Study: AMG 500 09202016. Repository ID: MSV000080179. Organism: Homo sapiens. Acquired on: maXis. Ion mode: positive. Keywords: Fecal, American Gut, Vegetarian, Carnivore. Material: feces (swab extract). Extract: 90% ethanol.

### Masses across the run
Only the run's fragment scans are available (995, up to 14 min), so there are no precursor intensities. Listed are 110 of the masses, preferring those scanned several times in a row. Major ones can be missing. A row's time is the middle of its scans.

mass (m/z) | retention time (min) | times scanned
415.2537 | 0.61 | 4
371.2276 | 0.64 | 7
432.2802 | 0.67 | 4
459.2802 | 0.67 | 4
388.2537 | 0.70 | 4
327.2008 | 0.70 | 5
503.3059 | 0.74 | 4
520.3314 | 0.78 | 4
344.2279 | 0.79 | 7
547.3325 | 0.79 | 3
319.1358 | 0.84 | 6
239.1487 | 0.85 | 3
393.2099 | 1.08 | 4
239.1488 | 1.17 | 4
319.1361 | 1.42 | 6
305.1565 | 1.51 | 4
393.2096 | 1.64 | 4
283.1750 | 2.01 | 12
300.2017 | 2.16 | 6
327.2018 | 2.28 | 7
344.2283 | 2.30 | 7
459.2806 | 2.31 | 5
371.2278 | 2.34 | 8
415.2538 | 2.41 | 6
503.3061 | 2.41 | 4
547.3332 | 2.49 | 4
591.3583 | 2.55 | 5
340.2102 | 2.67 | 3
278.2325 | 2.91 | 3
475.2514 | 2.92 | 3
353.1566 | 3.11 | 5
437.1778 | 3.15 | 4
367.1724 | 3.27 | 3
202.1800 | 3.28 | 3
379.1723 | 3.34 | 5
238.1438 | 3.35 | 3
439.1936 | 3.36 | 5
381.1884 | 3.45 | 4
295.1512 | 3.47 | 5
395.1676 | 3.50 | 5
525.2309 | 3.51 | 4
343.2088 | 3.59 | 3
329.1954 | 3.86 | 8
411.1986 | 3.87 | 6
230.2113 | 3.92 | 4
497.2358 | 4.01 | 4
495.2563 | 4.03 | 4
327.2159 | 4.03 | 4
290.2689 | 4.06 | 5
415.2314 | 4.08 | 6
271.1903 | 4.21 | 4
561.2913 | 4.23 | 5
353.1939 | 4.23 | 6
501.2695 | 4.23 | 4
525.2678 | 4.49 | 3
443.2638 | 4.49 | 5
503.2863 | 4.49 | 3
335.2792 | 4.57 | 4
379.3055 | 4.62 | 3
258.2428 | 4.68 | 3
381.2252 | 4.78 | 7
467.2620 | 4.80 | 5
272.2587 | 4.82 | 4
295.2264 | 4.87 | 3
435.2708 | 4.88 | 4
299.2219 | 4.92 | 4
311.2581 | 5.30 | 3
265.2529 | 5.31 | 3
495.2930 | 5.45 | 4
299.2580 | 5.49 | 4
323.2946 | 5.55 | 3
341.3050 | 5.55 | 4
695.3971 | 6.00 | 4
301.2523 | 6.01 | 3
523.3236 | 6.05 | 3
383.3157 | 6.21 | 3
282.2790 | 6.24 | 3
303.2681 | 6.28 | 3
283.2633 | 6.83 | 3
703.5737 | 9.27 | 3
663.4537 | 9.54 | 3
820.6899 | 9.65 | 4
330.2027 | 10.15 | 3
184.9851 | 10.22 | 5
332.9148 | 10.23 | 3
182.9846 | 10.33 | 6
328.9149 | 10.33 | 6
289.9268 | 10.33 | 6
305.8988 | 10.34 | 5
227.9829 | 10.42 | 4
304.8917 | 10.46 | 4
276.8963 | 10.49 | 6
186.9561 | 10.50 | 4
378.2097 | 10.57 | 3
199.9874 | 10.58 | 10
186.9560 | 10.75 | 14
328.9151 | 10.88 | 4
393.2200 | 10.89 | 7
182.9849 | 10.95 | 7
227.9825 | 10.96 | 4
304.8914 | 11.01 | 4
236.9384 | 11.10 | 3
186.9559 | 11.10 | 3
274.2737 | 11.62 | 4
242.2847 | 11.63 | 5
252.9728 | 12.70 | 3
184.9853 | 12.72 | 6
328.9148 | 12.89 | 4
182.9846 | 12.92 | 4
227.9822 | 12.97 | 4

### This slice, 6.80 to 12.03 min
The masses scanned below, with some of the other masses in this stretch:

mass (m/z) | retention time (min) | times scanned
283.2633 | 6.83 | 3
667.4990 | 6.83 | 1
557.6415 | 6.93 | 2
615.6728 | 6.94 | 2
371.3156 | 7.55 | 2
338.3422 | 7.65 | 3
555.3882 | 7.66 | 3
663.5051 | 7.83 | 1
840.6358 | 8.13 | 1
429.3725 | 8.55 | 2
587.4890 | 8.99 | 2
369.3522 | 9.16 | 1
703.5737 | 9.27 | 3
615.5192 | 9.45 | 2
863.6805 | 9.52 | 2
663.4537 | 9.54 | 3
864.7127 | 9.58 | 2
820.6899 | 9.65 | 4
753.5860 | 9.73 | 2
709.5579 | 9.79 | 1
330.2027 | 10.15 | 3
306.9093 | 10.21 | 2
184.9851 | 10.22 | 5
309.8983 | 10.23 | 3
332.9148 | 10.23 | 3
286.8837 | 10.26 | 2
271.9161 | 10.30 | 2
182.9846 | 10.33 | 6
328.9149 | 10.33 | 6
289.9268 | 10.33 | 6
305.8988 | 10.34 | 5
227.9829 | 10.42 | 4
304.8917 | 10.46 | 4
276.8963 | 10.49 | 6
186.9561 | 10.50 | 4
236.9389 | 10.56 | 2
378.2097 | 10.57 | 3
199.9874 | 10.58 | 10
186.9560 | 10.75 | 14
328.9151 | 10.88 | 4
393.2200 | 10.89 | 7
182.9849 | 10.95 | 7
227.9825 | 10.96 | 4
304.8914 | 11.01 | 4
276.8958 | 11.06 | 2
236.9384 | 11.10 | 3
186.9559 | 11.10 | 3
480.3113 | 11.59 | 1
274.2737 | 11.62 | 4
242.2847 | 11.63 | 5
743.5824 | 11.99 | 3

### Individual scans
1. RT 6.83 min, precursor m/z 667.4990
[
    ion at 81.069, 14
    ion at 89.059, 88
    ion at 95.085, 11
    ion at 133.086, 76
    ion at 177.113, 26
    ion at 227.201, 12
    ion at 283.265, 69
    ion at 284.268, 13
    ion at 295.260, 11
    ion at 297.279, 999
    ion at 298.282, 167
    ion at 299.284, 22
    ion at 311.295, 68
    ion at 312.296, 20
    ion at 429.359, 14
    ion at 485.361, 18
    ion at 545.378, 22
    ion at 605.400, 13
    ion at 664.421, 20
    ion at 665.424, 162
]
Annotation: Small ions: 133.086 C6H13O3+, 89.059 C4H9O2+. No formula scored well. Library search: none.

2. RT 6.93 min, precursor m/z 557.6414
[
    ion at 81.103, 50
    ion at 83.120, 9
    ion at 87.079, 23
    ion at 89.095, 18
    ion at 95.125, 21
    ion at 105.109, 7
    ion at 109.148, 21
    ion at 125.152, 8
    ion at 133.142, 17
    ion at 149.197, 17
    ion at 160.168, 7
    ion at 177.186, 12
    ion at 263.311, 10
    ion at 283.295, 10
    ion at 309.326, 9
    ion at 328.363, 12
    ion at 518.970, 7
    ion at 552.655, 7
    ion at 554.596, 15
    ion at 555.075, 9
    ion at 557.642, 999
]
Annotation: Small ions: 160.168 C9H22NO+, 89.095 C5H13O+. No formula scored well. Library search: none.

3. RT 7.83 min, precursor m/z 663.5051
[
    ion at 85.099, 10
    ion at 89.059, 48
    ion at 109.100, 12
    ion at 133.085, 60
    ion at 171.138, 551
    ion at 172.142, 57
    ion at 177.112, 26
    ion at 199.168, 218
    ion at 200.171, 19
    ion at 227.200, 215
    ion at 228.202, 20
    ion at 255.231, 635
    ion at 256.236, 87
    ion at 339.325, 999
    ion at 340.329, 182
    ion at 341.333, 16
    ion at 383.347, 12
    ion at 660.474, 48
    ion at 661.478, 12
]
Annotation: Ranked ion formulas (unconfirmed): C36H71O10+, score 0.52. Top candidate: [M+H]+ of C36H70O10. Under C36H71O10+: fragment formulas: 339.325 C22H43O2+, 255.231 C16H31O2+, 227.200 C14H27O2+, 199.168 C12H23O2+, 171.138 C10H19O2+. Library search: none.

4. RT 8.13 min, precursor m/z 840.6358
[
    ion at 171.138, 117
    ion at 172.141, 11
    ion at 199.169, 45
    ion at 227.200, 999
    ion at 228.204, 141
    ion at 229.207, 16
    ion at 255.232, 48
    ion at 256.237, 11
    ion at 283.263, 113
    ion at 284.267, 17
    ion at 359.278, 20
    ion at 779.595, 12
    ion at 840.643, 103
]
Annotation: Tentatively CCCCCCCCCCCC(=O)OCCOCCOCCOCCOCCOCCOCCOCCOCCOCCOC(=O)CCCCCCCCCCC or a related isomer (C44H86O13, [M+NH4]+).
Peaks: 840.643 = precursor; 283.263 = C18H35O2+; 255.232 = C16H31O2+; 227.200 = C14H27O2+; 199.169 = C12H23O2+; 171.138 = C10H19O2+
Chance of each structure for C44H86O13 [M+NH4]+: CCCCCCCCCCCC(=O)OCCOCCOCCOCCOCCOCCOCCOCCOCCOCCOC(=O)CCCCCCCCCCC (39%); CCCCCCCCCCCCCC(=O)OCCOCCOCCOCCOCCOCCOCCOCCOCCOCCOC(=O)CCCCCCCCC (in silico) (7%); something else (54%)

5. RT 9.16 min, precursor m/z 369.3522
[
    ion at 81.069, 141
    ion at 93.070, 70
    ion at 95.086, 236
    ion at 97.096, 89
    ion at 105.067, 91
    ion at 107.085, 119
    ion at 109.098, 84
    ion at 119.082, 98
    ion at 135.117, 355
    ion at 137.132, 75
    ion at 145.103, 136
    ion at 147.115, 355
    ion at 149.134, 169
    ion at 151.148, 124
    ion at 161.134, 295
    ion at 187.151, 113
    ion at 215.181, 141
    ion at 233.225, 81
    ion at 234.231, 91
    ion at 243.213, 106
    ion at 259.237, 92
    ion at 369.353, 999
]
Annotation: Small ions: 151.148 C11H19+, 137.132 C10H17+, 135.117 C10H15+, 107.085 C8H11+, 95.086 C7H11+, 93.070 C7H9+, 81.069 C6H9+. No formula scored well. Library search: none.

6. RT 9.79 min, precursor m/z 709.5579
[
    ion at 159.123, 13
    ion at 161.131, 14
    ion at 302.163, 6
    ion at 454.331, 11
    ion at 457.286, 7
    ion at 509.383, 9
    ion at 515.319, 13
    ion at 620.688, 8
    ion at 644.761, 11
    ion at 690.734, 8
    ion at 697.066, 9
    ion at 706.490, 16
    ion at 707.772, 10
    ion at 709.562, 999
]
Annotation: Ion formula probably C42H77O8+. A better scan would help confirm this.

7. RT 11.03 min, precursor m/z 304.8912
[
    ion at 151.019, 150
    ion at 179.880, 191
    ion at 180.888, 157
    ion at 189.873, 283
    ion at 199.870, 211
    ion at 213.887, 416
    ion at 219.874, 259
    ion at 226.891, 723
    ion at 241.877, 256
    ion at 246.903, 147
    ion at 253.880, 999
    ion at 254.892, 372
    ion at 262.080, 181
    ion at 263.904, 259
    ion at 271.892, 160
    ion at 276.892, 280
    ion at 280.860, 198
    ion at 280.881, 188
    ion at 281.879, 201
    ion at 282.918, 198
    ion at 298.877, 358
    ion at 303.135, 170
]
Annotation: Reads as inorganic or metal-containing ion. A better scan would help confirm this.

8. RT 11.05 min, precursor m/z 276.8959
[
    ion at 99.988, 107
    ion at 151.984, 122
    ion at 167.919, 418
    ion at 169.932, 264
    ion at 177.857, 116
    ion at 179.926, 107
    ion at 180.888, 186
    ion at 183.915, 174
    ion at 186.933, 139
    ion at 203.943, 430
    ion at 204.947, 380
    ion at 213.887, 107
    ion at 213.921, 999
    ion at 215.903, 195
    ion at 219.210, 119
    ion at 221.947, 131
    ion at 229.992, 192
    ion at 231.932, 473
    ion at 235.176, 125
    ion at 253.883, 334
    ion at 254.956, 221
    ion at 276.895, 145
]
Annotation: Reads as inorganic or metal-containing ion. A better scan would help confirm this.

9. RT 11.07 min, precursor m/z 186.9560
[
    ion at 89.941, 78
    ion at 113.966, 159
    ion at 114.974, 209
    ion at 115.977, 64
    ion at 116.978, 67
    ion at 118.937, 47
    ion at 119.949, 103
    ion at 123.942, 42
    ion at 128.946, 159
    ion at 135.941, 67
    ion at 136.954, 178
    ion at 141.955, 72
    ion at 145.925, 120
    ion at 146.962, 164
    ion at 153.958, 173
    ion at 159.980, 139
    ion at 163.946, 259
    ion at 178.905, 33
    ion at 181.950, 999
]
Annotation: Reads as inorganic or metal-containing ion.

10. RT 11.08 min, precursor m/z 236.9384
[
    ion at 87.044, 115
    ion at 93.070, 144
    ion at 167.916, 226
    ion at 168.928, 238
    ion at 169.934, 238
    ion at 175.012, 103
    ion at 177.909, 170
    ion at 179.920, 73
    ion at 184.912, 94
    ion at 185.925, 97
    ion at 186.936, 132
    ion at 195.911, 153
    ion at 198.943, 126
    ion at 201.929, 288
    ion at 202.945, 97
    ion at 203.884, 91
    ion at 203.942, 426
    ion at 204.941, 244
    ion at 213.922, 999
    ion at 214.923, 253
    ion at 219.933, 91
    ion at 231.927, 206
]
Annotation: Reads as inorganic or metal-containing ion.

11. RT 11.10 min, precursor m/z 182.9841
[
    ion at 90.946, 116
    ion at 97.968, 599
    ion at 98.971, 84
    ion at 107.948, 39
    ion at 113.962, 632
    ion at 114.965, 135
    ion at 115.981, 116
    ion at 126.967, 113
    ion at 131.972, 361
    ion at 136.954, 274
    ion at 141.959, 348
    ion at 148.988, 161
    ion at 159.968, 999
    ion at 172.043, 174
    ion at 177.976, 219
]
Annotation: Reads as inorganic or metal-containing ion.

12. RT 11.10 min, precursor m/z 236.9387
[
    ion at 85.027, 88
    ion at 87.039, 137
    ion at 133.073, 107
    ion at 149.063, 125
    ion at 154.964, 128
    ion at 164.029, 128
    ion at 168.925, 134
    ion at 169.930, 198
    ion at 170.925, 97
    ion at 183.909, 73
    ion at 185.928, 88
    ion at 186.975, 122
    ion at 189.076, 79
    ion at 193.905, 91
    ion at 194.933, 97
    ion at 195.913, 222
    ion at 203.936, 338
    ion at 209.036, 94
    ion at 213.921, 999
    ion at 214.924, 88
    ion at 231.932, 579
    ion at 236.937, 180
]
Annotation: Reads as inorganic or metal-containing ion. A better scan would help confirm this.

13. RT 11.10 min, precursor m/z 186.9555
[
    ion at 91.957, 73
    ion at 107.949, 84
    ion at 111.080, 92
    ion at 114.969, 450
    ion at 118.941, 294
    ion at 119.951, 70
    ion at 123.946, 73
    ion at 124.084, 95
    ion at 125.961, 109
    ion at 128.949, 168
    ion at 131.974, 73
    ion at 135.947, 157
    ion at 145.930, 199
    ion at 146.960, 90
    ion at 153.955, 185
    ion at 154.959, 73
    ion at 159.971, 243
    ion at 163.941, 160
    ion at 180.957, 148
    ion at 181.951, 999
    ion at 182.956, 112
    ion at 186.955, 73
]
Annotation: Reads as inorganic or metal-containing ion.

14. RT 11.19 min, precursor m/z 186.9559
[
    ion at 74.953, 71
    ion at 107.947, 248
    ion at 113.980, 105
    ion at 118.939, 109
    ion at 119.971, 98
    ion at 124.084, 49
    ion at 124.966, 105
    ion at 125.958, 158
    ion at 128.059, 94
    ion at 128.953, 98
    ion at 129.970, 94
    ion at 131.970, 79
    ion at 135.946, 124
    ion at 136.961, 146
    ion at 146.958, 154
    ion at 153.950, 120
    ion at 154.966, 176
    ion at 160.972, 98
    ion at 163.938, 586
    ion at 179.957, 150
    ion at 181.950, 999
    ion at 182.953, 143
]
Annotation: Reads as inorganic or metal-containing ion. A better scan would help confirm this.

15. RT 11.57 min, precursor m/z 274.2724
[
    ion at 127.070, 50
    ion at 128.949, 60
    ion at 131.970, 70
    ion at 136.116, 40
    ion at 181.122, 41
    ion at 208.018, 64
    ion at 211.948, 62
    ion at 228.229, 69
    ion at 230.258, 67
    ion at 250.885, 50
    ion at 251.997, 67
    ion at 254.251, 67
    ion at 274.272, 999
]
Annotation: Ion formula probably C16H36NO2+. A better scan would help confirm this.

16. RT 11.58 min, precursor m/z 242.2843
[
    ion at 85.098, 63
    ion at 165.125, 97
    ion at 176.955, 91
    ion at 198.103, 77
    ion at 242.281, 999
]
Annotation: Ion formula C16H36N+; adduct and structure open.

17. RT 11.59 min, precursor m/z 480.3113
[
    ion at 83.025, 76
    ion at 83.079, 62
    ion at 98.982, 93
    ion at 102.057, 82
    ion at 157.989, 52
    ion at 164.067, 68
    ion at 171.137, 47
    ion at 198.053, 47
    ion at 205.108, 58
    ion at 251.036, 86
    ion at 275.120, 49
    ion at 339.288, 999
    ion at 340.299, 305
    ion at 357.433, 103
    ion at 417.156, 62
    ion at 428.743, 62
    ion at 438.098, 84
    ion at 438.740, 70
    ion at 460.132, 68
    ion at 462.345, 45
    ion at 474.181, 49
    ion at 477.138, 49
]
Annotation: Ion formula probably C23H47NO7P+. A better scan would help confirm this.
Peaks: 339.288 = C21H39O3+ loss of C2H8NO4P; 171.137 = C10H19O2+

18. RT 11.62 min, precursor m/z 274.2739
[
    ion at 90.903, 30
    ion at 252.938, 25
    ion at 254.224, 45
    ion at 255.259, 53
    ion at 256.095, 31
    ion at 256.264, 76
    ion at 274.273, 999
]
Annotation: Ion formula probably C16H36NO2+.

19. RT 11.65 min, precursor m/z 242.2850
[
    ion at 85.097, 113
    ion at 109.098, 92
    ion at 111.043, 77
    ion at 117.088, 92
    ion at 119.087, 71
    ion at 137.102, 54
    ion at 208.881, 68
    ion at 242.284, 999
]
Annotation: Ion formula probably C16H36N+.

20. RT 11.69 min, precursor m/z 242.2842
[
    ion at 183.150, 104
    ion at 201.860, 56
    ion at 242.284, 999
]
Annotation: Ion formula C16H36N+; adduct and structure open. A better scan would help confirm this.

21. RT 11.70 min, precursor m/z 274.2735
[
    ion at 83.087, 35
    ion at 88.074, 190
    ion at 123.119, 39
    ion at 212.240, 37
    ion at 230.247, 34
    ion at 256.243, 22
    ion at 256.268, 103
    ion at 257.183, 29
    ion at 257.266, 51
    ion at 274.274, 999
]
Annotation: Ion formula C16H36NO2+; adduct and structure open.

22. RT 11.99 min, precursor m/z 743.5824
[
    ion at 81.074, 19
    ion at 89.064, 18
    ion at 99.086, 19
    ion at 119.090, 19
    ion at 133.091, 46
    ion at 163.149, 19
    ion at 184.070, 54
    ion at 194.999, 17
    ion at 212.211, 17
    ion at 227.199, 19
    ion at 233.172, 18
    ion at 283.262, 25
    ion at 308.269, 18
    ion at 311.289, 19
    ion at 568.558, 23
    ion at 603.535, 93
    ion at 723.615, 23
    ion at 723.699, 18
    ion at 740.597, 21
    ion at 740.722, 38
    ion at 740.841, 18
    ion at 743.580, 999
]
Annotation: No formula scored well. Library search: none.

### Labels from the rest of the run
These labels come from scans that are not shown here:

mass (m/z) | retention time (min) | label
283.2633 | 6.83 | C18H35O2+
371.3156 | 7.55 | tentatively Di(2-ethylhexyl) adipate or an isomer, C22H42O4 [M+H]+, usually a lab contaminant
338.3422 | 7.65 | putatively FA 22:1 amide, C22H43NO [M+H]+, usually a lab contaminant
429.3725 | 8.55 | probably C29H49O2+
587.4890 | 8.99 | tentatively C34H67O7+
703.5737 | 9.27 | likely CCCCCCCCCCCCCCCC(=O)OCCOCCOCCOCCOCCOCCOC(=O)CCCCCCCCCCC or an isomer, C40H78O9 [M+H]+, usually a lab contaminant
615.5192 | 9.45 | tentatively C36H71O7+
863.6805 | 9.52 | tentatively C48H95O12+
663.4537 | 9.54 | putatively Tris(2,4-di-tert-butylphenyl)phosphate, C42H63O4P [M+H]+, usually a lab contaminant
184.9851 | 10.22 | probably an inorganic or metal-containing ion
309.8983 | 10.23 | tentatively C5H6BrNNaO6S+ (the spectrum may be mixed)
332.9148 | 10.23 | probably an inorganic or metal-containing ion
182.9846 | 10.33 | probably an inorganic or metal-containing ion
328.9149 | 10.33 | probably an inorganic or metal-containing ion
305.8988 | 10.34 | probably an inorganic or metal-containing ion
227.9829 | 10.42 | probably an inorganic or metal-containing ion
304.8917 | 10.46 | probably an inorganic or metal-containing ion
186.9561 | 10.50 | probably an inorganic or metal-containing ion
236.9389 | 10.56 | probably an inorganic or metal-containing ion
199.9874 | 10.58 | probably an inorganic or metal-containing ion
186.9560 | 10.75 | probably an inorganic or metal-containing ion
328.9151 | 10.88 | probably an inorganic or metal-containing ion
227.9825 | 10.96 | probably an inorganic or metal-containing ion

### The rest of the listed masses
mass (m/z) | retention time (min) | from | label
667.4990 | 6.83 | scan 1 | no label
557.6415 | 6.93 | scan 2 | no label
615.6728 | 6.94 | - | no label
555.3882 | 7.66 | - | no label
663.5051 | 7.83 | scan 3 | no label
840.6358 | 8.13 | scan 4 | tentatively CCCCCCCCCCCC(=O)OCCOCCOCCOCCOCCOCCOCCOCCOCCOCCOC(=O)CCCCCCCCCCC or an isomer, C44H86O13 [M+NH4]+, usually a lab contaminant
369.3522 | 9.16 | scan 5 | no label
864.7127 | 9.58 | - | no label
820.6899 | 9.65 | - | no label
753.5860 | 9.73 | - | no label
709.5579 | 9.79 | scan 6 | tentatively C42H77O8+
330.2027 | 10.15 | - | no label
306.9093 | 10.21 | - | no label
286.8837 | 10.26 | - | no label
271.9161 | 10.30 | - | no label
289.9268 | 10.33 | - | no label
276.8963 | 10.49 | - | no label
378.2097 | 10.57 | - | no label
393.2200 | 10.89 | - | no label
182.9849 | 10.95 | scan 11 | probably an inorganic or metal-containing ion
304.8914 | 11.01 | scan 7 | probably an inorganic or metal-containing ion
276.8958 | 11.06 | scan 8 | probably an inorganic or metal-containing ion
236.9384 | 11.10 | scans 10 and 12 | probably an inorganic or metal-containing ion
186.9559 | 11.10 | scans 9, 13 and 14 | probably an inorganic or metal-containing ion
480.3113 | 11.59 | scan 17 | tentatively C23H47NO7P+
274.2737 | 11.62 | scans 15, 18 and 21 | tentatively C16H36NO2+
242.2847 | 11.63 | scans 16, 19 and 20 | probably C16H36N+
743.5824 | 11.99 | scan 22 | no label